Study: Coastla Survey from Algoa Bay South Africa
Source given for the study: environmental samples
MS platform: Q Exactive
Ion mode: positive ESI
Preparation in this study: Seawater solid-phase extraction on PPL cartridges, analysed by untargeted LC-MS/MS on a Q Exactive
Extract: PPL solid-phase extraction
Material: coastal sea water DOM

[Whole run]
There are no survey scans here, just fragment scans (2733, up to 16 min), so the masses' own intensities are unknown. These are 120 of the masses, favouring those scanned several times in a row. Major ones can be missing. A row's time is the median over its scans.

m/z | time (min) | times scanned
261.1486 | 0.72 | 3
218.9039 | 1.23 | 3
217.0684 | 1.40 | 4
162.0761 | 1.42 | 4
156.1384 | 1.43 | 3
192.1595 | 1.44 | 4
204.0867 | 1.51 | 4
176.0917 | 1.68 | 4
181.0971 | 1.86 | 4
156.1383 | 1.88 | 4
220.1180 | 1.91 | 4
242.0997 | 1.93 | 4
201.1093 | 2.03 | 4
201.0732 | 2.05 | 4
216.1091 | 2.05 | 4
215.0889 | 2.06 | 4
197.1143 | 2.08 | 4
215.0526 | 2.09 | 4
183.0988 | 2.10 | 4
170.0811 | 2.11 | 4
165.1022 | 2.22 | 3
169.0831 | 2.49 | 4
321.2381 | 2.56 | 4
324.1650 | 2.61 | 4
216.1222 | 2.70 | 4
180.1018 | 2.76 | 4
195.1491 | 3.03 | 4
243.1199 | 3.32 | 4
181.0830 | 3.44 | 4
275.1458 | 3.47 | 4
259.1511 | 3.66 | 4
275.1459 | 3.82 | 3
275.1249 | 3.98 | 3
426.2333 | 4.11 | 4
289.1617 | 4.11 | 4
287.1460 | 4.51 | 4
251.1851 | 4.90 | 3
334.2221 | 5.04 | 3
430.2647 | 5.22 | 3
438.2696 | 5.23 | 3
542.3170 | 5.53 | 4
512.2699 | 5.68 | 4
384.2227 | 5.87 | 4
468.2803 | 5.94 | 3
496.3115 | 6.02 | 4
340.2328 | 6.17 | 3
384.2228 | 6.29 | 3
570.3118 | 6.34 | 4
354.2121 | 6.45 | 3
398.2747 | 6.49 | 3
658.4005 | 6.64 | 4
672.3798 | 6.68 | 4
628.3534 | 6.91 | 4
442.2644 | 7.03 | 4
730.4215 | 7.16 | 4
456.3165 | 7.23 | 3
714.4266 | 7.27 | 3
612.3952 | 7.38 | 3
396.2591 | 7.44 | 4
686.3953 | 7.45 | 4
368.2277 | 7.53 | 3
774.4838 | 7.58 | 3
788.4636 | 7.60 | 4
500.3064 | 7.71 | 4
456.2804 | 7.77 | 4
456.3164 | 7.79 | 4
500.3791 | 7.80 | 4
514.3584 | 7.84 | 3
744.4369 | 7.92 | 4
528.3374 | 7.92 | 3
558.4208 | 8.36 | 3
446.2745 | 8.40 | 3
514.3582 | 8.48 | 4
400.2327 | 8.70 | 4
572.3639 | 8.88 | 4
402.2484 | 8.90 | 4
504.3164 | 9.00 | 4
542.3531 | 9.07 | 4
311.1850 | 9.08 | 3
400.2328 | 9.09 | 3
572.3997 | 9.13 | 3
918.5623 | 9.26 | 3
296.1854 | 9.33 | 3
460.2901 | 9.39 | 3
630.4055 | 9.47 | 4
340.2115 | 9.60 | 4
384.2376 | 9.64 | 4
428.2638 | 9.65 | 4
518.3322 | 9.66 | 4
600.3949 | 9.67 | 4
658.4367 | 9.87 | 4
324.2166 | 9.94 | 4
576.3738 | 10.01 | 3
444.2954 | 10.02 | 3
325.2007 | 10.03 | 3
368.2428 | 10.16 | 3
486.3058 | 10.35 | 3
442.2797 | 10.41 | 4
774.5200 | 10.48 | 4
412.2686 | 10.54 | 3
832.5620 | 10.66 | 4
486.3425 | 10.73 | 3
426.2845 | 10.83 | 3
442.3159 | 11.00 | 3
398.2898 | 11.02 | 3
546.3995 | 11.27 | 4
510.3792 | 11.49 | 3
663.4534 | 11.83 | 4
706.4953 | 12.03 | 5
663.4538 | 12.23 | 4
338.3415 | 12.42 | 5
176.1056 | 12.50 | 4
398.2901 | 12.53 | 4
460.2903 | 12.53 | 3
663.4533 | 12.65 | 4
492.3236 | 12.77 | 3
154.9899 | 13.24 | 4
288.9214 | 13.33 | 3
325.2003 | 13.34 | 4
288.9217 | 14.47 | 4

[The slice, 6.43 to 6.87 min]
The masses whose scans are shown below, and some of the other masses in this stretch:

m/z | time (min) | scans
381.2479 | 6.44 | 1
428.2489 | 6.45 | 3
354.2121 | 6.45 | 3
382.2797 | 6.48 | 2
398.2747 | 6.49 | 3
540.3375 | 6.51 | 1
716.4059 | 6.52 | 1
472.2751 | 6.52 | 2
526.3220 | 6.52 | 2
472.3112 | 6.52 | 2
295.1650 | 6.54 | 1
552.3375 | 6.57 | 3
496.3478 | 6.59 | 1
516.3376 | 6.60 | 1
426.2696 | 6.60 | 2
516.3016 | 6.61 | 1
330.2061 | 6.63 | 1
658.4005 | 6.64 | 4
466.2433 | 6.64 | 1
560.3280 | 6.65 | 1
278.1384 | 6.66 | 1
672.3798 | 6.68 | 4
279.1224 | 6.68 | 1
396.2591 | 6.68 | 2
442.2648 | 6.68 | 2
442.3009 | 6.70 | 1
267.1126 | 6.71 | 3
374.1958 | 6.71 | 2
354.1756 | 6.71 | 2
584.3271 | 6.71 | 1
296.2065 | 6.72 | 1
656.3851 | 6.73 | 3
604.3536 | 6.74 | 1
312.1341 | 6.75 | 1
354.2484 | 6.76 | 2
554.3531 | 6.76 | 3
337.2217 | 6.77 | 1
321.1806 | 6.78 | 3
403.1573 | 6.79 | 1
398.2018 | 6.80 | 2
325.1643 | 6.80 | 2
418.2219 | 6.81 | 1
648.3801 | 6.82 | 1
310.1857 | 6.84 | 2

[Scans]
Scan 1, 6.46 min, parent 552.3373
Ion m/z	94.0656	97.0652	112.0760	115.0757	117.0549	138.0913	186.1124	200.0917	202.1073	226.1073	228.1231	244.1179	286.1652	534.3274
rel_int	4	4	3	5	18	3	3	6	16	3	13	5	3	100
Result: Fragment formulas: 534.3274 C26H48NO10+, 228.1231 C11H18NO4+, 202.1073 C9H16NO4+, 117.0549 C5H9O3+. Ion C26H50NO11+, likely [M+H]+ of C26H49NO11; structure open.

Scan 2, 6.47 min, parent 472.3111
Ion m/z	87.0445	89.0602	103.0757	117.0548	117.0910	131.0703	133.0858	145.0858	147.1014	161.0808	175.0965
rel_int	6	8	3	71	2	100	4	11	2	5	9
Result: Assigned product ions: 145.0858 C7H13O3+, 131.0703 C6H11O3+, 117.0548 C5H9O3+. Ion C21H46NO10+, likely [M+NH4]+ of C21H42O10; structure open.
Possible structures for C21H42O10 [M+NH4]+ (probability):
COC(=O)CCOCCOCCOCCOCCOCCOCCOCCOC(C)C 0.25
CCOCCOCCOCCOCCOCCOCCOCCOCCC(=O)OCC 0.12
CCCOCCOCCOCCOCCOCCOCCOCCOCCC(=O)OC 0.03
not listed 0.60

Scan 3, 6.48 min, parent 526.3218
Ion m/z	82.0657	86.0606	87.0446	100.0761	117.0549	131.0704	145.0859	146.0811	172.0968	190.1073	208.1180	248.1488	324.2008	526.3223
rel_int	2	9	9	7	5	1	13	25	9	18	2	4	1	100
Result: Assigned ions: 190.1073 C8H16NO4+, 146.0811 C6H12NO3+. Ion formula C24H48NO11+; adduct and structure open.

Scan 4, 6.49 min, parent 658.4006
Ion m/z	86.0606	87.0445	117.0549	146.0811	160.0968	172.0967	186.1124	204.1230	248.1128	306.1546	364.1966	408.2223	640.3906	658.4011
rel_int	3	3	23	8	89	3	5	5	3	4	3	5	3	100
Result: Assigned product ions: 408.2223 C18H34NO9+, 204.1230 C9H18NO4+, 186.1124 C9H16NO3+, 160.0968 C7H14NO3+, 146.0811 C6H12NO3+, 117.0549 C5H9O3+. Ion C30H60NO14+, likely [M+H]+ of C30H59NO14; structure open.

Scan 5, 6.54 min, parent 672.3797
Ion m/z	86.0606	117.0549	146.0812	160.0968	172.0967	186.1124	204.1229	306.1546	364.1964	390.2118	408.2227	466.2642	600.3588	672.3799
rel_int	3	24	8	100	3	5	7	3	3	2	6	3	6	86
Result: Assigned product ions: 600.3588 C27H54NO13+, 408.2227 C18H34NO9+, 204.1229 C9H18NO4+, 160.0968 C7H14NO3+, 146.0812 C6H12NO3+, 117.0549 C5H9O3+. Tentative composition C30H58NO15+.

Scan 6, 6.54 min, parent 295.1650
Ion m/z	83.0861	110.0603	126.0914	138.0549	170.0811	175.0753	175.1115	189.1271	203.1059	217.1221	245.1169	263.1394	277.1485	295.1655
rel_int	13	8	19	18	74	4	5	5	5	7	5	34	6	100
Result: Fragment formulas: 263.1394 C14H19N2O3+, 170.0811 C8H12NO3+, 138.0549 C7H8NO2+, 126.0914 C7H12NO+. Tentative composition C15H23N2O4+.

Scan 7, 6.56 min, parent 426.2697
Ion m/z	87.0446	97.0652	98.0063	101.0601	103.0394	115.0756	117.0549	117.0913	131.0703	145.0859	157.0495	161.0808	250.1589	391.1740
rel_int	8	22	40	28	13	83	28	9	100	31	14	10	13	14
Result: Low-mass fragments fit 145.0859 C7H13O3+, 131.0703 C6H11O3+, 117.0549 C5H9O3+, 115.0756 C6H11O2+, 101.0601 C5H9O2+.

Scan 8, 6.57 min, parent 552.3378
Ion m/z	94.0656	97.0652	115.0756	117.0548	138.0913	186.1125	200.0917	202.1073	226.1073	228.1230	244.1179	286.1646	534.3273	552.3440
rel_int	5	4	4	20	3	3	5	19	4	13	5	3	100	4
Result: Assigned ions: 534.3273 C26H48NO10+, 228.1230 C11H18NO4+, 202.1073 C9H16NO4+, 117.0548 C5H9O3+. Ion C26H50NO11+, likely [M+H]+ of C26H49NO11; structure open.

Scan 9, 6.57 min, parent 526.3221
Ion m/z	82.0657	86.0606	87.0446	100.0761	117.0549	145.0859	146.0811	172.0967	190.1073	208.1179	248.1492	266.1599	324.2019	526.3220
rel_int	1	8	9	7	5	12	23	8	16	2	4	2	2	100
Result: Fragments: 190.1073 C8H16NO4+, 172.0967 C8H14NO3+, 146.0811 C6H12NO3+, 145.0859 C7H13O3+, 87.0446 C4H7O2+, 86.0606 C4H8NO+. Ion C24H48NO11+, likely [M+H]+ of C24H47NO11; structure open.

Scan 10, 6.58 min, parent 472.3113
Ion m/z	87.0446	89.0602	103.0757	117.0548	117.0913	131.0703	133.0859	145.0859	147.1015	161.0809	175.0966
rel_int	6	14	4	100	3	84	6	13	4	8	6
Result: Assigned product ions: 131.0703 C6H11O3+, 117.0548 C5H9O3+, 89.0602 C4H9O2+. Ion C21H46NO10+, likely [M+NH4]+ of C21H42O10; structure open.
Possible structures for C21H42O10 [M+NH4]+ (probability):
COC(=O)CCOCCOCCOCCOCCOCCOCCOCCOC(C)C 0.25
CCOCCOCCOCCOCCOCCOCCOCCOCCC(=O)OCC 0.12
CCCOCCOCCOCCOCCOCCOCCOCCOCCC(=O)OC 0.03
not listed 0.60

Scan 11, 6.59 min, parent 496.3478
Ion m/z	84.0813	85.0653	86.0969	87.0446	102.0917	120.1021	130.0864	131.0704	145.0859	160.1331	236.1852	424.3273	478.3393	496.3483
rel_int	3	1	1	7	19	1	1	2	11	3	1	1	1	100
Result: Low-mass fragments fit 160.1331 C8H18NO2+, 145.0859 C7H13O3+, 131.0704 C6H11O3+, 130.0864 C6H12NO2+, 102.0917 C5H12NO+.

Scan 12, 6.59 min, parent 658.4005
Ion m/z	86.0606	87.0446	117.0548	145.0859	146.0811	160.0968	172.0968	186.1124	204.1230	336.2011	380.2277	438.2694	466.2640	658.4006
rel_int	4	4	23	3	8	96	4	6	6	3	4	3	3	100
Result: Assigned product ions: 204.1230 C9H18NO4+, 186.1124 C9H16NO3+, 160.0968 C7H14NO3+, 146.0811 C6H12NO3+, 117.0548 C5H9O3+, 87.0446 C4H7O2+. Ion C30H60NO14+, likely [M+H]+ of C30H59NO14; structure open.

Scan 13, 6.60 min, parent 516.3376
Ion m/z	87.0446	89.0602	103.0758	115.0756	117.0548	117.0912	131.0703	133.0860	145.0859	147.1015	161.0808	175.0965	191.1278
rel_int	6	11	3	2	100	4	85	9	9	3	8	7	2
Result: Assigned ions: 161.0808 C7H13O4+, 145.0859 C7H13O3+, 133.0860 C6H13O3+, 131.0703 C6H11O3+, 117.0548 C5H9O3+, 89.0602 C4H9O2+. Ion C23H50NO11+, likely [M+NH4]+ of C23H46O11; structure open.
Possible structures for C23H46O11 [M+NH4]+ (probability):
CCCCOCCOCCOCCOCCOCCOCCOCCOCCOCC(=O)OC 0.08
COC(=O)CCOCCOCCOCCOCCOCCOCCOCCOCCOC(C)C 0.07
CC(C)(C)OC(=O)CCOCCOCCOCCOCCOCCOCCOCCOCCO 0.04
not listed 0.81

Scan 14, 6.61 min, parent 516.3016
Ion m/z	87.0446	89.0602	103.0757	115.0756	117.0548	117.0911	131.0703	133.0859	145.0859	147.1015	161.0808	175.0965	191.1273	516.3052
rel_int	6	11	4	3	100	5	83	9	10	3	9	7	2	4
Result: Peaks explained: 145.0859 C7H13O3+, 131.0703 C6H11O3+, 117.0548 C5H9O3+, 89.0602 C4H9O2+. Ion C22H46NO12+, likely [M+NH4]+ of C22H42O12; structure open. Class: Carboxylic acids and derivatives.

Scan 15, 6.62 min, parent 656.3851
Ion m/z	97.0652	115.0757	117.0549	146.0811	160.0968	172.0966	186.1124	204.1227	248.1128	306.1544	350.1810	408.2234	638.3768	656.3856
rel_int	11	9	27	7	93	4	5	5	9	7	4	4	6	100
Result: Fragments: 160.0968 C7H14NO3+, 117.0549 C5H9O3+, 115.0757 C6H11O2+, 97.0652 C6H9O+. Precursor ion composition C30H58NO14+; no structure assigned.

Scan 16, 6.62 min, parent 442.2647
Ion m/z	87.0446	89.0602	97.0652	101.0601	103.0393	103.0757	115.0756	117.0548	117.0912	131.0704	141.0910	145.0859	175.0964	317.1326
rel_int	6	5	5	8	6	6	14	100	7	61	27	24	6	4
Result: Assigned product ions: 145.0859 C7H13O3+, 141.0910 C8H13O2+, 131.0704 C6H11O3+, 117.0548 C5H9O3+. Ion C19H40NO10+, likely [M+NH4]+ of C19H36O10; structure open.

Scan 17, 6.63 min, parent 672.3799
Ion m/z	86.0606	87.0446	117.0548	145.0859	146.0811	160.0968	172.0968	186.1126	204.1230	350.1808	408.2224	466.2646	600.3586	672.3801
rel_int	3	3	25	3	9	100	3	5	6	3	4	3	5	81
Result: Fragments: 160.0968 C7H14NO3+, 117.0548 C5H9O3+. Tentative composition C30H58NO15+.

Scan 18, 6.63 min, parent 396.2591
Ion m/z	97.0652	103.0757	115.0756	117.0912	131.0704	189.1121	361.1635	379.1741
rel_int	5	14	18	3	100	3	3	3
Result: Assigned ions: 131.0704 C6H11O3+, 115.0756 C6H11O2+, 103.0757 C5H11O2+, 97.0652 C6H9O+. Tentative composition C18H38NO8+.

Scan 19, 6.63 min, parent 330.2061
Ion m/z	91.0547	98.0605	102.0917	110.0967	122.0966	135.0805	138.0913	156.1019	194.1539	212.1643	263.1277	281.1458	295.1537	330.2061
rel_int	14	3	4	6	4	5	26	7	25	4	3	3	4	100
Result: Peaks explained: 194.1539 C12H20NO+, 156.1019 C8H14NO2+, 138.0913 C8H12NO+, 91.0547 C7H7+. Ion formula C20H28NO3+; adduct and structure open.
Possible structures for C20H28NO3 [M]+ (probability):
CCCC[N+]1(C)C2CC(OC(=O)Cc3ccccc3)CC1C1OC12 0.10
CC(C)C[N+]1(C)C2CC(OC(=O)Cc3ccccc3)CC1C1OC12 (in silico) 0.06
not listed 0.84

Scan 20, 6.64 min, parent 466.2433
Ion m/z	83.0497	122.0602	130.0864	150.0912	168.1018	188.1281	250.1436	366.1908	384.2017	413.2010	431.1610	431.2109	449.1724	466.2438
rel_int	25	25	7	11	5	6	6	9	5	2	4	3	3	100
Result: Fragment formulas: 366.1908 C19H28NO6+, 250.1436 C14H20NO3+, 150.0912 C9H12NO+, 130.0864 C6H12NO2+, 122.0602 C7H8NO+, 83.0497 C5H7O+. Ion formula C24H36NO8+; adduct and structure open.

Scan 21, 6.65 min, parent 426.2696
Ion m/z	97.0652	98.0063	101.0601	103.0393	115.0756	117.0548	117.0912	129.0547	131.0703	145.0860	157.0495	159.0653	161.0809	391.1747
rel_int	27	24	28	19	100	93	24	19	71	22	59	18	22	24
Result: Tentative composition C19H40NO9+.

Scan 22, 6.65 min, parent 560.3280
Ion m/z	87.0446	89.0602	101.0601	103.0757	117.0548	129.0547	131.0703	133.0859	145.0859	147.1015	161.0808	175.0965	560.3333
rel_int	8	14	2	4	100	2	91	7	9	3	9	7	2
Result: Ranked ion formulas (unconfirmed): C24H50NO13+ 0.48. Low-mass fragments fit 161.0808 C7H13O4+, 145.0859 C7H13O3+, 131.0703 C6H11O3+, 117.0548 C5H9O3+, 89.0602 C4H9O2+.

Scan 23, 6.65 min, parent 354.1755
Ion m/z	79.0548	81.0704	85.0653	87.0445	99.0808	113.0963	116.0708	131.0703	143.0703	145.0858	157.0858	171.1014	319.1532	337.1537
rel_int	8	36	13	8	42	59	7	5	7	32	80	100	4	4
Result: Ion C14H28NO9+, likely [M+NH4]+ of C14H24O9; structure open. This scan alone may not settle the call.

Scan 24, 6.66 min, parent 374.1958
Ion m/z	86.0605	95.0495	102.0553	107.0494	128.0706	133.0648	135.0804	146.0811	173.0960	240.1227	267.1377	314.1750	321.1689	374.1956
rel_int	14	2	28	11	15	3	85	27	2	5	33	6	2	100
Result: Assigned ions: 267.1377 C18H19O2+, 135.0804 C9H11O+. Ion C21H28NO5+, likely [M+H]+ of C21H27NO5; structure open.

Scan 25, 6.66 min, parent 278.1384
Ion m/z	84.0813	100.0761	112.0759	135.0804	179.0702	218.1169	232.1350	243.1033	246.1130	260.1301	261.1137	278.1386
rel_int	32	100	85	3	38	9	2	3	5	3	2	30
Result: Assigned ions: 179.0702 C10H11O3+, 112.0759 C6H10NO+, 100.0761 C5H10NO+. Ion C15H20NO4+, likely [M+H]+ of C15H19NO4; structure open.

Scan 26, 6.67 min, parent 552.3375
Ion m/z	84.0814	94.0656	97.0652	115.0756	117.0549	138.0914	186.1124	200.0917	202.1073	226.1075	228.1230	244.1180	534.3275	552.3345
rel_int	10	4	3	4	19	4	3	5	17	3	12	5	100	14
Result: Peaks explained: 534.3275 C26H48NO10+, 202.1073 C9H16NO4+, 117.0549 C5H9O3+. Ion C26H50NO11+, likely [M+H]+ of C26H49NO11; structure open.

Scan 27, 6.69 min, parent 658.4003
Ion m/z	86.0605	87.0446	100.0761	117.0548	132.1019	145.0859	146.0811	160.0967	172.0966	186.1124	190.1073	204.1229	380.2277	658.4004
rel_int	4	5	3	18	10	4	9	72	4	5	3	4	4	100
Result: Assigned ions: 186.1124 C9H16NO3+, 160.0967 C7H14NO3+, 146.0811 C6H12NO3+, 132.1019 C6H14NO2+, 117.0548 C5H9O3+, 87.0446 C4H7O2+. Tentative composition C30H60NO14+.

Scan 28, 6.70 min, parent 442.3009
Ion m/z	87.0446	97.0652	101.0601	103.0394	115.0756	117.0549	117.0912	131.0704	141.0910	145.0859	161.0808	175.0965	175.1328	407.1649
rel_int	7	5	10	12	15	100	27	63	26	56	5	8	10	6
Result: Assigned product ions: 145.0859 C7H13O3+, 131.0704 C6H11O3+, 117.0912 C6H13O2+, 117.0549 C5H9O3+. Tentative composition C20H44NO9+.

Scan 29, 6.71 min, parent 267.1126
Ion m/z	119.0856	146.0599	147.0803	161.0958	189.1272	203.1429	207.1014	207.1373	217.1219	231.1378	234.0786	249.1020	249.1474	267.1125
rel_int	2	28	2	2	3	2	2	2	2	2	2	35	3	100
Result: Assigned product ions: 249.1020 C16H13N2O+, 147.0803 C10H11O+, 146.0599 C9H8NO+, 119.0856 C9H11+. Ion C16H15N2O2+, likely [M+H]+ of C16H14N2O2; structure open.

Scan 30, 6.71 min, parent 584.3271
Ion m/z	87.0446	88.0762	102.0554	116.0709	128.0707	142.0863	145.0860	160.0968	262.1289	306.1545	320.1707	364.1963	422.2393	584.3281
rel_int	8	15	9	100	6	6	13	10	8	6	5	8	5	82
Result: Ranked ion formulas (unconfirmed): C26H50NO13+ 0.60. Low-mass fragments fit 160.0968 C7H14NO3+, 145.0860 C7H13O3+, 142.0863 C7H12NO2+, 116.0709 C5H10NO2+, 102.0554 C4H8NO2+.

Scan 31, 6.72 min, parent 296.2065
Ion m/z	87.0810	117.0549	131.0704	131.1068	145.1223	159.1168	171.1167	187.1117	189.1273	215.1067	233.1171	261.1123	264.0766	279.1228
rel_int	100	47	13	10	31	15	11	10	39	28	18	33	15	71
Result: Fragments: 117.0549 C5H9O3+, 87.0810 C5H11O+. Ion C13H30NO6+, likely [M+NH4]+ of C13H26O6; structure open. Some main peaks are unassigned, so the spectrum may be mixed.

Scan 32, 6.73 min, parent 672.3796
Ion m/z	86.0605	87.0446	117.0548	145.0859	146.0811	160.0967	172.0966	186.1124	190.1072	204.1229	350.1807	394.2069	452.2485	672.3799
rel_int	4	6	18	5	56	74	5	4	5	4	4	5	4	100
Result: Assigned ions: 160.0967 C7H14NO3+, 146.0811 C6H12NO3+, 117.0548 C5H9O3+, 87.0446 C4H7O2+. Tentative composition C30H58NO15+.

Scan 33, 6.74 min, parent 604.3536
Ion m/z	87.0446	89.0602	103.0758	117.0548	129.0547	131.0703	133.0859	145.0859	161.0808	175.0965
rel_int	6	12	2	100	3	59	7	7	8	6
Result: Fragments: 161.0808 C7H13O4+, 131.0703 C6H11O3+, 117.0548 C5H9O3+, 89.0602 C4H9O2+. Tentative composition C26H54NO14+.

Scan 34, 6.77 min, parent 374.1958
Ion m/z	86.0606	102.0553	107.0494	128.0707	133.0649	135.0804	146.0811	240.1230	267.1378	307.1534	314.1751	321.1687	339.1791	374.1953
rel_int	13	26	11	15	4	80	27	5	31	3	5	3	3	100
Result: Ion C21H28NO5+, likely [M+H]+ of C21H27NO5; structure open.

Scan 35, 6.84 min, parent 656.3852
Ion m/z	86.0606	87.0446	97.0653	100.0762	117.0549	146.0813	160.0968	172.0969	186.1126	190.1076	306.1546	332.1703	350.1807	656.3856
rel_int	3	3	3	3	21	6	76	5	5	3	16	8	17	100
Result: Ranked ion formulas (unconfirmed): C30H58NO14+ 0.84. Low-mass fragments fit 172.0969 C8H14NO3+, 160.0968 C7H14NO3+, 146.0813 C6H12NO3+, 117.0549 C5H9O3+.

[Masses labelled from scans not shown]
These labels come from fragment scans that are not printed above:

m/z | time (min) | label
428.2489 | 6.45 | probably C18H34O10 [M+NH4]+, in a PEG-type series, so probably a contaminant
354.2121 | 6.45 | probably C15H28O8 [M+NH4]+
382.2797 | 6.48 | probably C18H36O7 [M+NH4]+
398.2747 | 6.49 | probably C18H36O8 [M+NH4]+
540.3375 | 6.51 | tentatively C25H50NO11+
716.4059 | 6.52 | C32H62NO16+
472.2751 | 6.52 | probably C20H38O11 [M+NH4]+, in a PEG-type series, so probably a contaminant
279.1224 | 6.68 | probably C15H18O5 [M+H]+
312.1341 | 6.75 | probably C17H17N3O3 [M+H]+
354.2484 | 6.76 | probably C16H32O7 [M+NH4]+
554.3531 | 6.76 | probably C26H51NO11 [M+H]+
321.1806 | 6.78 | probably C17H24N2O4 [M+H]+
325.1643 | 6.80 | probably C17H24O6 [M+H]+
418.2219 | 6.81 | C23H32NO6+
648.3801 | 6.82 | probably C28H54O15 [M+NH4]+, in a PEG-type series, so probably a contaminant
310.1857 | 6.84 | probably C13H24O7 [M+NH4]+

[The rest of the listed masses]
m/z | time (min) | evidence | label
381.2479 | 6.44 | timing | probably [M+H]+ of the molecule that gives 398.2747 (C18H36O8)
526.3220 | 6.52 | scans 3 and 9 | probably C24H47NO11 [M+H]+
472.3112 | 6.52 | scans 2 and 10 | probably C21H42O10 [M+NH4]+, in a PEG-type series, so probably a contaminant
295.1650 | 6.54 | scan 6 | tentatively C15H23N2O4+
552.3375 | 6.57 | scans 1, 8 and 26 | probably C26H49NO11 [M+H]+
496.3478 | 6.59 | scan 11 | unknown
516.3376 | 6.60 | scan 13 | probably C23H46O11 [M+NH4]+, in a PEG-type series, so probably a contaminant
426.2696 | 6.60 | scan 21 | tentatively C19H40NO9+
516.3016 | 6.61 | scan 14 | probably C22H42O12 [M+NH4]+, in a PEG-type series, so probably a contaminant
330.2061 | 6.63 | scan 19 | C20H28NO3+
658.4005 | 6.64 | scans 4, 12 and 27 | probably C30H59NO14 [M+H]+
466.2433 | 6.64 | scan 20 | C24H36NO8+
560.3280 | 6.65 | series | likely an ethoxylated polymer, one of a series 44.026 Da apart in neutral mass
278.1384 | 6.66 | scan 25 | probably C15H19NO4 [M+H]+
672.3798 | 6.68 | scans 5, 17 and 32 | tentatively C30H58NO15+
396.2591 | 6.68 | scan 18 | tentatively C18H38NO8+
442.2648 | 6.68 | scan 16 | probably C19H36O10 [M+NH4]+, in a PEG-type series, so probably a contaminant
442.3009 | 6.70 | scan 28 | tentatively C20H44NO9+
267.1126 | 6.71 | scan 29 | probably C16H14N2O2 [M+H]+
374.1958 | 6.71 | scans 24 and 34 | probably C21H27NO5 [M+H]+
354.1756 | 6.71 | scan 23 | probably C14H24O9 [M+NH4]+
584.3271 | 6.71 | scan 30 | unknown
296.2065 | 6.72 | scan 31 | probably C13H26O6 [M+NH4]+ (the spectrum may be mixed)
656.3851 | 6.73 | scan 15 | C30H58NO14+
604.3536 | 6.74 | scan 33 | tentatively C26H54NO14+, in a PEG-type series, so probably a contaminant
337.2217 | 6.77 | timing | probably [M+H]+ of the molecule that gives 354.2484 (C16H32O7)
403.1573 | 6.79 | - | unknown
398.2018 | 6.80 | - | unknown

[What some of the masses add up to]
- At 6.49 min, 2 masses probably come from one molecule, C18H36O8: 398.2747 [M+NH4]+ and 381.2479 [M+H]+.
- At 6.76 min, 2 masses probably come from one molecule, C16H32O7: 354.2484 [M+NH4]+ and 337.2217 [M+H]+.